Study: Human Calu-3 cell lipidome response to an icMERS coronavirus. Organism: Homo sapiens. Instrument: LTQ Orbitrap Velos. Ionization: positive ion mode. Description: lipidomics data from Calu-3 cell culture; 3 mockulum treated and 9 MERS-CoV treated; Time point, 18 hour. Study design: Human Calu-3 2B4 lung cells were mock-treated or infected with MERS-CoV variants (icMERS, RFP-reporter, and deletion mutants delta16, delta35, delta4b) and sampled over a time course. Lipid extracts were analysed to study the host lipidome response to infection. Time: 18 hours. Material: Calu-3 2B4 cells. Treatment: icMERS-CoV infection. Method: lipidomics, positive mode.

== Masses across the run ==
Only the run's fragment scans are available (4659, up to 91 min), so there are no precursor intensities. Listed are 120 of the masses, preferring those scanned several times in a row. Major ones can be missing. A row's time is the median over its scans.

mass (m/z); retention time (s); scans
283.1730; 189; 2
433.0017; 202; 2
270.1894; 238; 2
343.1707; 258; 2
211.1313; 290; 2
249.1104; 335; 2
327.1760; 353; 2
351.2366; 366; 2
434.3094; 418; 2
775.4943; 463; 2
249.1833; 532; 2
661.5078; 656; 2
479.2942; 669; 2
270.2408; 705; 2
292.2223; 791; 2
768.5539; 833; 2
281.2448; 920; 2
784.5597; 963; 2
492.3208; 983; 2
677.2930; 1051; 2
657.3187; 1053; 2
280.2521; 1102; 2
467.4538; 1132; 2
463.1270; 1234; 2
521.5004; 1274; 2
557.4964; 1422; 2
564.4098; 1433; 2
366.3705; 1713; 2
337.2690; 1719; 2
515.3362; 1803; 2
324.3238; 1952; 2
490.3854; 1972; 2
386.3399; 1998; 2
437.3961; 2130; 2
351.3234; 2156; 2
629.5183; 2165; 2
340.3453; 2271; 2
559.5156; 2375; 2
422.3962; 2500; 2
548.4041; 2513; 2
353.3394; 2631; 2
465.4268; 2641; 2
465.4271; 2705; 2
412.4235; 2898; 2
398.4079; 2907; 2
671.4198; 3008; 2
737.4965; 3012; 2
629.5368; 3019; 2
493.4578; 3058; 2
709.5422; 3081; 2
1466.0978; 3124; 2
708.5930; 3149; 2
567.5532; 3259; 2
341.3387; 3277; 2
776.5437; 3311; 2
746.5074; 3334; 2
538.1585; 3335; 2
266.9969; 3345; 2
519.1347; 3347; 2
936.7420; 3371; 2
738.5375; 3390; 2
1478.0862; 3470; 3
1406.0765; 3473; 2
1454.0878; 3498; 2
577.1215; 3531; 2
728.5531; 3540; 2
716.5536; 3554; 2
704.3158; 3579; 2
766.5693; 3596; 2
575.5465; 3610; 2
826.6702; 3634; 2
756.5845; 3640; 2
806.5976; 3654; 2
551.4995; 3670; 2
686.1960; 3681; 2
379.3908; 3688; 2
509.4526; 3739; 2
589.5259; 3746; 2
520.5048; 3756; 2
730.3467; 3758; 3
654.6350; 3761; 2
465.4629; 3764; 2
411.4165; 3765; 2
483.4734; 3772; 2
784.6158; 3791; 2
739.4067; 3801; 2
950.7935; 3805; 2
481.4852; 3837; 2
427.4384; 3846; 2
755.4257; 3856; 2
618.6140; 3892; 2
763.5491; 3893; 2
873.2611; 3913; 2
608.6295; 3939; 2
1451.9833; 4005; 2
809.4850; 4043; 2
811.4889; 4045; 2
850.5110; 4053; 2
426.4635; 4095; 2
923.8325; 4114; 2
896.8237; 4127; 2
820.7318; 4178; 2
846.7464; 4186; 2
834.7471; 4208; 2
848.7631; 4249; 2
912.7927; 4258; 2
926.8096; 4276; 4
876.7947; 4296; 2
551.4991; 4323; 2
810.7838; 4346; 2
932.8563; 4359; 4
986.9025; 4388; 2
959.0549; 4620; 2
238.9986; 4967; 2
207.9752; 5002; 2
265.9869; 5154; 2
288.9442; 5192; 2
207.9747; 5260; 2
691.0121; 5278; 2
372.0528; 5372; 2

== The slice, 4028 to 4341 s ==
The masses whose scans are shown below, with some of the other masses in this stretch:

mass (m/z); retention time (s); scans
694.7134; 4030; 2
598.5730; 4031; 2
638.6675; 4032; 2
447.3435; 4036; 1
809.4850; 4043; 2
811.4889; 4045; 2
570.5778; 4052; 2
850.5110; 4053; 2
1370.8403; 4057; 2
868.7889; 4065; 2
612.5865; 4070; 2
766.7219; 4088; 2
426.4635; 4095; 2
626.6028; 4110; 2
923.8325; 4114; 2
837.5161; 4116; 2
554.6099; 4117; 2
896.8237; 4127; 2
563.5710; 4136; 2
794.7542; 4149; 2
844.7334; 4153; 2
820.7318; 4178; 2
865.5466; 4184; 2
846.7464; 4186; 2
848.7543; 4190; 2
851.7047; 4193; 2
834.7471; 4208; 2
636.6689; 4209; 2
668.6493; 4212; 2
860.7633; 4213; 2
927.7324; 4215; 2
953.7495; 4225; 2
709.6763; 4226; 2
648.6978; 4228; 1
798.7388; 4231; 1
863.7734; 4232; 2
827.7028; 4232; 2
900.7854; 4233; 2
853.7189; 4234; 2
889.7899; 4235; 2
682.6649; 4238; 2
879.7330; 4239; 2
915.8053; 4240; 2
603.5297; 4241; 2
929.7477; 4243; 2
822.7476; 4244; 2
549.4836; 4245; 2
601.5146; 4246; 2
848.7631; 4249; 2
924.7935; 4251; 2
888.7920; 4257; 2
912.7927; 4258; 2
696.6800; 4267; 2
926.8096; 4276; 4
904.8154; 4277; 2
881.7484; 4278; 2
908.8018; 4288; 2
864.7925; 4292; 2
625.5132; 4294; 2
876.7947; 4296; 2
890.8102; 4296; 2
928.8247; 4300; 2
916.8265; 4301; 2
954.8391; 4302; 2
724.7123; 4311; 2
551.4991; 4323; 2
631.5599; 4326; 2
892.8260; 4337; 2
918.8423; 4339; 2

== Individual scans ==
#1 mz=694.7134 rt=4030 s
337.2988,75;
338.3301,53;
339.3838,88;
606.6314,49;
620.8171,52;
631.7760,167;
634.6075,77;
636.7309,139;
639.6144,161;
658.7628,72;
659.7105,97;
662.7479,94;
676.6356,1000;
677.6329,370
Likely inorganic or metal-containing ion.

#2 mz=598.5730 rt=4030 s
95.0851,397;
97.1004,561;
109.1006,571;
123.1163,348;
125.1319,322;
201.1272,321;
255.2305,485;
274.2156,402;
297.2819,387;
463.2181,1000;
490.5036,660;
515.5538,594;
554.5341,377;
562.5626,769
Ion formula probably C37H76NO4+.

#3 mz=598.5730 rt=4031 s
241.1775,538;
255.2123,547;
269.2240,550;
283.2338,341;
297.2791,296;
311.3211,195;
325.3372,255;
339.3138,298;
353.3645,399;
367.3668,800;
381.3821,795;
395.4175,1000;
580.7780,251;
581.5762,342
Ion formula C37H76NO4+; adduct and structure open. A better scan would help confirm this.

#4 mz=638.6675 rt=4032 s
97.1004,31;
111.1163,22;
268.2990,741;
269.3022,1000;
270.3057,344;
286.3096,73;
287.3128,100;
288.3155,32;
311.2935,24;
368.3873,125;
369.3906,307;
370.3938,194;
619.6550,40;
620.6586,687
Likely inorganic or metal-containing ion. A better scan would help confirm this.

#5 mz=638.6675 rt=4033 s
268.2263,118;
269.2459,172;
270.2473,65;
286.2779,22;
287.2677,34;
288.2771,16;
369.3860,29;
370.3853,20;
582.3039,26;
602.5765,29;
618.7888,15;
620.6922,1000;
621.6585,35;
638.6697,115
Ion formula probably C42H86NO2+. The selected precursor is its M+2 isotope peak.

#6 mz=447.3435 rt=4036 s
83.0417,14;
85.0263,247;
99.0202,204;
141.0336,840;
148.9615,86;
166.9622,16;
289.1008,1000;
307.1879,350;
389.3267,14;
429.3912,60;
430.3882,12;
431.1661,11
Ion formula probably C28H47O4+. Much of the strong signal is not assigned to this ion.

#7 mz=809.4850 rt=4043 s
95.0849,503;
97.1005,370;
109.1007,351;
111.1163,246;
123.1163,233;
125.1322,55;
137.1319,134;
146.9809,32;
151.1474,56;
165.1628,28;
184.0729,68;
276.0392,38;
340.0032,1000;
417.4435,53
Small ions: 151.1474 C11H19+, 137.1319 C10H17+, 125.1322 C9H17+, 123.1163 C9H15+, 111.1163 C8H15+, 109.1007 C8H13+, 97.1005 C7H13+, 95.0849 C7H11+.

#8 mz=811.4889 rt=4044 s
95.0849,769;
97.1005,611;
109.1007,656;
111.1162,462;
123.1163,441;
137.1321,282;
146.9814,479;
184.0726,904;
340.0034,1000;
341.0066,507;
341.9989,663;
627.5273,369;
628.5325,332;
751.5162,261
Small ions: 137.1321 C10H17+, 123.1163 C9H15+, 111.1162 C8H15+, 109.1007 C8H13+, 97.1005 C7H13+, 95.0849 C7H11+.

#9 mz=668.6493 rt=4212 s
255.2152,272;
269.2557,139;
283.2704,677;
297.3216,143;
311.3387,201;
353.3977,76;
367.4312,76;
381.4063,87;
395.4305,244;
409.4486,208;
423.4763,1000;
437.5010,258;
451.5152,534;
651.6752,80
Ion formula C42H86NO4+; adduct and structure open. A better scan would help confirm this.

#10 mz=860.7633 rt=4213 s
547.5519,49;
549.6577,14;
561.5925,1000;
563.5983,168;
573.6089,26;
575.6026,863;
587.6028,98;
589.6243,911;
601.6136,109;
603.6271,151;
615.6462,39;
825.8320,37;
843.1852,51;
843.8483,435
C54H102NO6+; most likely C54H98O6 as [M+NH4]+. No structure assigned.
Peaks:
- 589.6243 = C41H81O+
- 561.5925 = C39H77O+

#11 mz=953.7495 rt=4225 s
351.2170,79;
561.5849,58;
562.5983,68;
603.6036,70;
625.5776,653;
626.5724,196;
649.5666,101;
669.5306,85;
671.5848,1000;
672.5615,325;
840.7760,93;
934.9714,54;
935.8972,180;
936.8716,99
Ion formula C61H102NaO6+; adduct and structure open. A better scan would help confirm this.

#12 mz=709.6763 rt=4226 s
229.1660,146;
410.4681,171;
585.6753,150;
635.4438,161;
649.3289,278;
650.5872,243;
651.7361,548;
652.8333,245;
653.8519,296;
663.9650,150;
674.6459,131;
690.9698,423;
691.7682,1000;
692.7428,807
Ion formula probably C44H89N2O4+. Another ion of the same compound would help confirm this.

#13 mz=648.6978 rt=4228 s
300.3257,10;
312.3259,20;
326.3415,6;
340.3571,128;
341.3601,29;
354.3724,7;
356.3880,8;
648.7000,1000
Tentatively N-docosyldocosanamide, CCCCCCCCCCCCCCCCCCCCCCNC(=O)CCCCCCCCCCCCCCCCCCCCC or a related isomer (C44H89NO, [M+H]+).
Peaks:
- 648.7000 = precursor
- 356.3880 = C23H50NO+
- 354.3724 = C23H48NO+
- 340.3571 = C22H46NO+
- 326.3415 = C21H44NO+
- 312.3259 = C20H42NO+
- 300.3257 = C19H42NO+

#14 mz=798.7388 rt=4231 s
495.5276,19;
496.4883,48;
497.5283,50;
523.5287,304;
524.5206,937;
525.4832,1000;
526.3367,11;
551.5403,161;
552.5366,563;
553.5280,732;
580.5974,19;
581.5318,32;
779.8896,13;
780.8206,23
Ion formula probably C49H98NO6+. The selected precursor is its M+2 isotope peak.

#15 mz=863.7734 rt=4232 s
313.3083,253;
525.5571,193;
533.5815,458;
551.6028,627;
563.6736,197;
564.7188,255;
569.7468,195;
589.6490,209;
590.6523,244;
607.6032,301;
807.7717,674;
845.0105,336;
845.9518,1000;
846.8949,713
Ion formula probably C53H103N2O6+. Another ion of the same compound would help confirm this.

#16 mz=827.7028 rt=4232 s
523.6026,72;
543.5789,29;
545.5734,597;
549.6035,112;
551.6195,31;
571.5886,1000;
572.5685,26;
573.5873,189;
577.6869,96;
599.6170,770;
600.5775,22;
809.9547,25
Ion formula C51H96NaO6+; adduct and structure open. A better scan would help confirm this.

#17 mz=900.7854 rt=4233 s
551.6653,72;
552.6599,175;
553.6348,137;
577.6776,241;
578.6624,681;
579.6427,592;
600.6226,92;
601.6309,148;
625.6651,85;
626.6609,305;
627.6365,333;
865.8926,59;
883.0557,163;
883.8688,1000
Ion formula probably C57H104NO6+. The selected precursor is its M+2 isotope peak.

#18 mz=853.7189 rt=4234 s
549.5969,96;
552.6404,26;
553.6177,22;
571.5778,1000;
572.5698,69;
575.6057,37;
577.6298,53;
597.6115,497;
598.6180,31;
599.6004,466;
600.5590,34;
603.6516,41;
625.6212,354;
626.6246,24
Ion formula probably C53H98NaO6+.
Peaks:
- 625.6212 = C42H82NaO+
- 549.5969 = C38H77O+

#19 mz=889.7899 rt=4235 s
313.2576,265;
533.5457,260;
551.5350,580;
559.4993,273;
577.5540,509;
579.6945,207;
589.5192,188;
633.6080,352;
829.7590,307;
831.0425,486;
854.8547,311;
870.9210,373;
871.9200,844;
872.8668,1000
Ion formula probably C55H105N2O6+. Another ion of the same compound would help confirm this.

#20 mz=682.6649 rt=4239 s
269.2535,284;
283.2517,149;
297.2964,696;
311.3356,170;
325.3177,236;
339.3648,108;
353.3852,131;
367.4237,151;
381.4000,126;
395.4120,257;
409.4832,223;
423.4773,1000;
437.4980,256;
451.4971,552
Ion formula probably C43H88NO4+. A better scan would help confirm this.

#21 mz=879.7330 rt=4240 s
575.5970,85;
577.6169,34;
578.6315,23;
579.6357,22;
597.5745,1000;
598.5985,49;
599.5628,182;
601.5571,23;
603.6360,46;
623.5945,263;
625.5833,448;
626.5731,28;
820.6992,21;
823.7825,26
Ion formula C55H100NaO6+; adduct and structure open. A better scan would help confirm this.

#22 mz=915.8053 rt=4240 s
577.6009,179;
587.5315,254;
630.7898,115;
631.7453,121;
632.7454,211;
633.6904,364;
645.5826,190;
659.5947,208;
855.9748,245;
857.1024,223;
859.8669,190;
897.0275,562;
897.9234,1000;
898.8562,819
Ion formula probably C57H107N2O6+. Another ion of the same compound would help confirm this.

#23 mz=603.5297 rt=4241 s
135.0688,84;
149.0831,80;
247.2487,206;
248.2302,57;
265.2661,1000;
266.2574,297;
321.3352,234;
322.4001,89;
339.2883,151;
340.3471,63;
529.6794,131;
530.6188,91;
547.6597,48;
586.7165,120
Ion formula probably C39H71O4+.

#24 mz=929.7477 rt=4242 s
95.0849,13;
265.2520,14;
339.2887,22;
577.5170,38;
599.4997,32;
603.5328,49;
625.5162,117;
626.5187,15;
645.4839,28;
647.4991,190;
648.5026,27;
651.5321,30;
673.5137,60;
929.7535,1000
Ion formula probably C59H102NaO6+.
Peaks:
- 929.7535 = precursor
- 673.5137 = C43H70NaO4+
- 645.4839 = C41H66NaO4+
- 339.2887 = C21H39O3+
- 265.2520 = C18H33O+
- 95.0849 = C7H11+

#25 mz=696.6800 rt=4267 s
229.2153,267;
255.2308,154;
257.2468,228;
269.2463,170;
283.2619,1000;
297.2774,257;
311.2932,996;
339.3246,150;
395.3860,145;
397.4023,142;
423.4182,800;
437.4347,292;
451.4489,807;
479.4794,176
C44H90NO4+; most likely C44H86O4 as [M+NH4]+. No structure assigned.
Peaks:
- 479.4794 = C32H63O2+
- 451.4489 = C30H59O2+
- 437.4347 = C29H57O2+
- 423.4182 = C28H55O2+
- 397.4023 = C26H53O2+
- 395.3860 = C26H51O2+
- 339.3246 = C22H43O2+
- 311.2932 = C20H39O2+
- 297.2774 = C19H37O2+
- 283.2619 = C18H35O2+
- 269.2463 = C17H33O2+
- 257.2468 = C16H33O2+
- 255.2308 = C16H31O2+
- 229.2153 = C14H29O2+

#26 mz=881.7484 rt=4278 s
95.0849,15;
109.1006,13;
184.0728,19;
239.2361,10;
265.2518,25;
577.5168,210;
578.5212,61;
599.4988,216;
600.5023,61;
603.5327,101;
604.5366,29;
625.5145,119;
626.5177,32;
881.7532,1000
C55H102NaO6+; most likely C55H102O6 as [M+Na]+. No structure assigned.
Peaks:
- 881.7532 = precursor
- 625.5145 = C39H70NaO4+
- 265.2518 = C18H33O+
- 239.2361 = C16H31O+
- 109.1006 = C8H13+
- 95.0849 = C7H11+

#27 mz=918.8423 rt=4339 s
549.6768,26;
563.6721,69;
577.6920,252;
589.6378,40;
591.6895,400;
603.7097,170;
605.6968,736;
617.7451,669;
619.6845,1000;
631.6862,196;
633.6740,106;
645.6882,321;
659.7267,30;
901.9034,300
Ion formula probably C58H112NO6+.

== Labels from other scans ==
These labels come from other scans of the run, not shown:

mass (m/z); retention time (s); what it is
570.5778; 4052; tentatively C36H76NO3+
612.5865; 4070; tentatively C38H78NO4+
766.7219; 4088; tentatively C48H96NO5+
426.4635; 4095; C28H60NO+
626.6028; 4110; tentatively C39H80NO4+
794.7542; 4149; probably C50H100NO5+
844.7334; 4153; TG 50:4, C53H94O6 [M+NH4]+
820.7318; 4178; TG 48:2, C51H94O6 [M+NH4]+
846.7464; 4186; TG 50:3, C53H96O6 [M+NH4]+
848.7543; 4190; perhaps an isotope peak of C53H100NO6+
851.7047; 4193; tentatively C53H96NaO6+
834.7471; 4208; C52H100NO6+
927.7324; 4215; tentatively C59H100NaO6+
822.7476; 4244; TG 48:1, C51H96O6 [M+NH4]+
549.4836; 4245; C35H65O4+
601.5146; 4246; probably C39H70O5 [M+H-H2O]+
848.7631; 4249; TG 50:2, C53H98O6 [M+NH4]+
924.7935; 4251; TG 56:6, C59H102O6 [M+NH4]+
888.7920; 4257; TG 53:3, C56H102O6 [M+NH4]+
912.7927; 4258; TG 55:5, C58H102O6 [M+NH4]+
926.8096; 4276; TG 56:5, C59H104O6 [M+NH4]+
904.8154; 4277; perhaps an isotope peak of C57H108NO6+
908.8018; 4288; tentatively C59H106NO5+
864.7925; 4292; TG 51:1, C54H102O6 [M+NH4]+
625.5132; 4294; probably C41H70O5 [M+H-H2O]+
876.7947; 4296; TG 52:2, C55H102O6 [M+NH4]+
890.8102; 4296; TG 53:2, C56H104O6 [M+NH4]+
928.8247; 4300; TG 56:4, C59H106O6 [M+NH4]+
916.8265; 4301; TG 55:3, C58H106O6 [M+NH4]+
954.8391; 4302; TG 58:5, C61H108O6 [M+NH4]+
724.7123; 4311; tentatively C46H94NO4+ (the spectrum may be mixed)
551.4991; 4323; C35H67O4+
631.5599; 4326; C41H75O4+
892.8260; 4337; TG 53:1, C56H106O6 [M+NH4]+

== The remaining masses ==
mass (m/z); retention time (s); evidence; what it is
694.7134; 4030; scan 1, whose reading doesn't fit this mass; unknown
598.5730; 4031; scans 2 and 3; tentatively C37H76NO4+
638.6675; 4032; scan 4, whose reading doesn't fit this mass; unknown
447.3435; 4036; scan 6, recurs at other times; tentatively C28H47O4+ (the spectrum may be mixed) (perhaps background, or a peak's tail)
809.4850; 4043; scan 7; unknown
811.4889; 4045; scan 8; unknown
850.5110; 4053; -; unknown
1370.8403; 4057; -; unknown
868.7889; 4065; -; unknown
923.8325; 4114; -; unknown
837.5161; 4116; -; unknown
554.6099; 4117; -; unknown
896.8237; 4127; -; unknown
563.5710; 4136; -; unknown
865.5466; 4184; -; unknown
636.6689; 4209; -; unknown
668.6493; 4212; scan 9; probably C42H86NO4+
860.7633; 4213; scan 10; probably C54H98O6 [M+NH4]+
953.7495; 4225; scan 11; probably C61H102NaO6+
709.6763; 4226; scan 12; tentatively C44H89N2O4+
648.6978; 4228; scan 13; tentatively N-docosyldocosanamide or an isomer, C44H89NO [M+H]+
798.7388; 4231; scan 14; perhaps an isotope peak of C49H98NO6+
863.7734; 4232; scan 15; tentatively C53H103N2O6+
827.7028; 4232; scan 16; probably C51H96NaO6+
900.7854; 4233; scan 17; perhaps an isotope peak of C57H104NO6+
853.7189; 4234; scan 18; tentatively C53H98NaO6+
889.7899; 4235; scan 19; tentatively C55H105N2O6+
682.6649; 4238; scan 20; tentatively C43H88NO4+
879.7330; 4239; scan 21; probably C55H100NaO6+
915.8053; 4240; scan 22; tentatively C57H107N2O6+
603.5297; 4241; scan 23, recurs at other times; tentatively C39H71O4+ (perhaps background, or a peak's tail)
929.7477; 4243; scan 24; tentatively C59H102NaO6+
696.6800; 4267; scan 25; probably C44H86O4 [M+NH4]+
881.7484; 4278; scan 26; probably C55H102O6 [M+Na]+
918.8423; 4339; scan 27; tentatively C58H112NO6+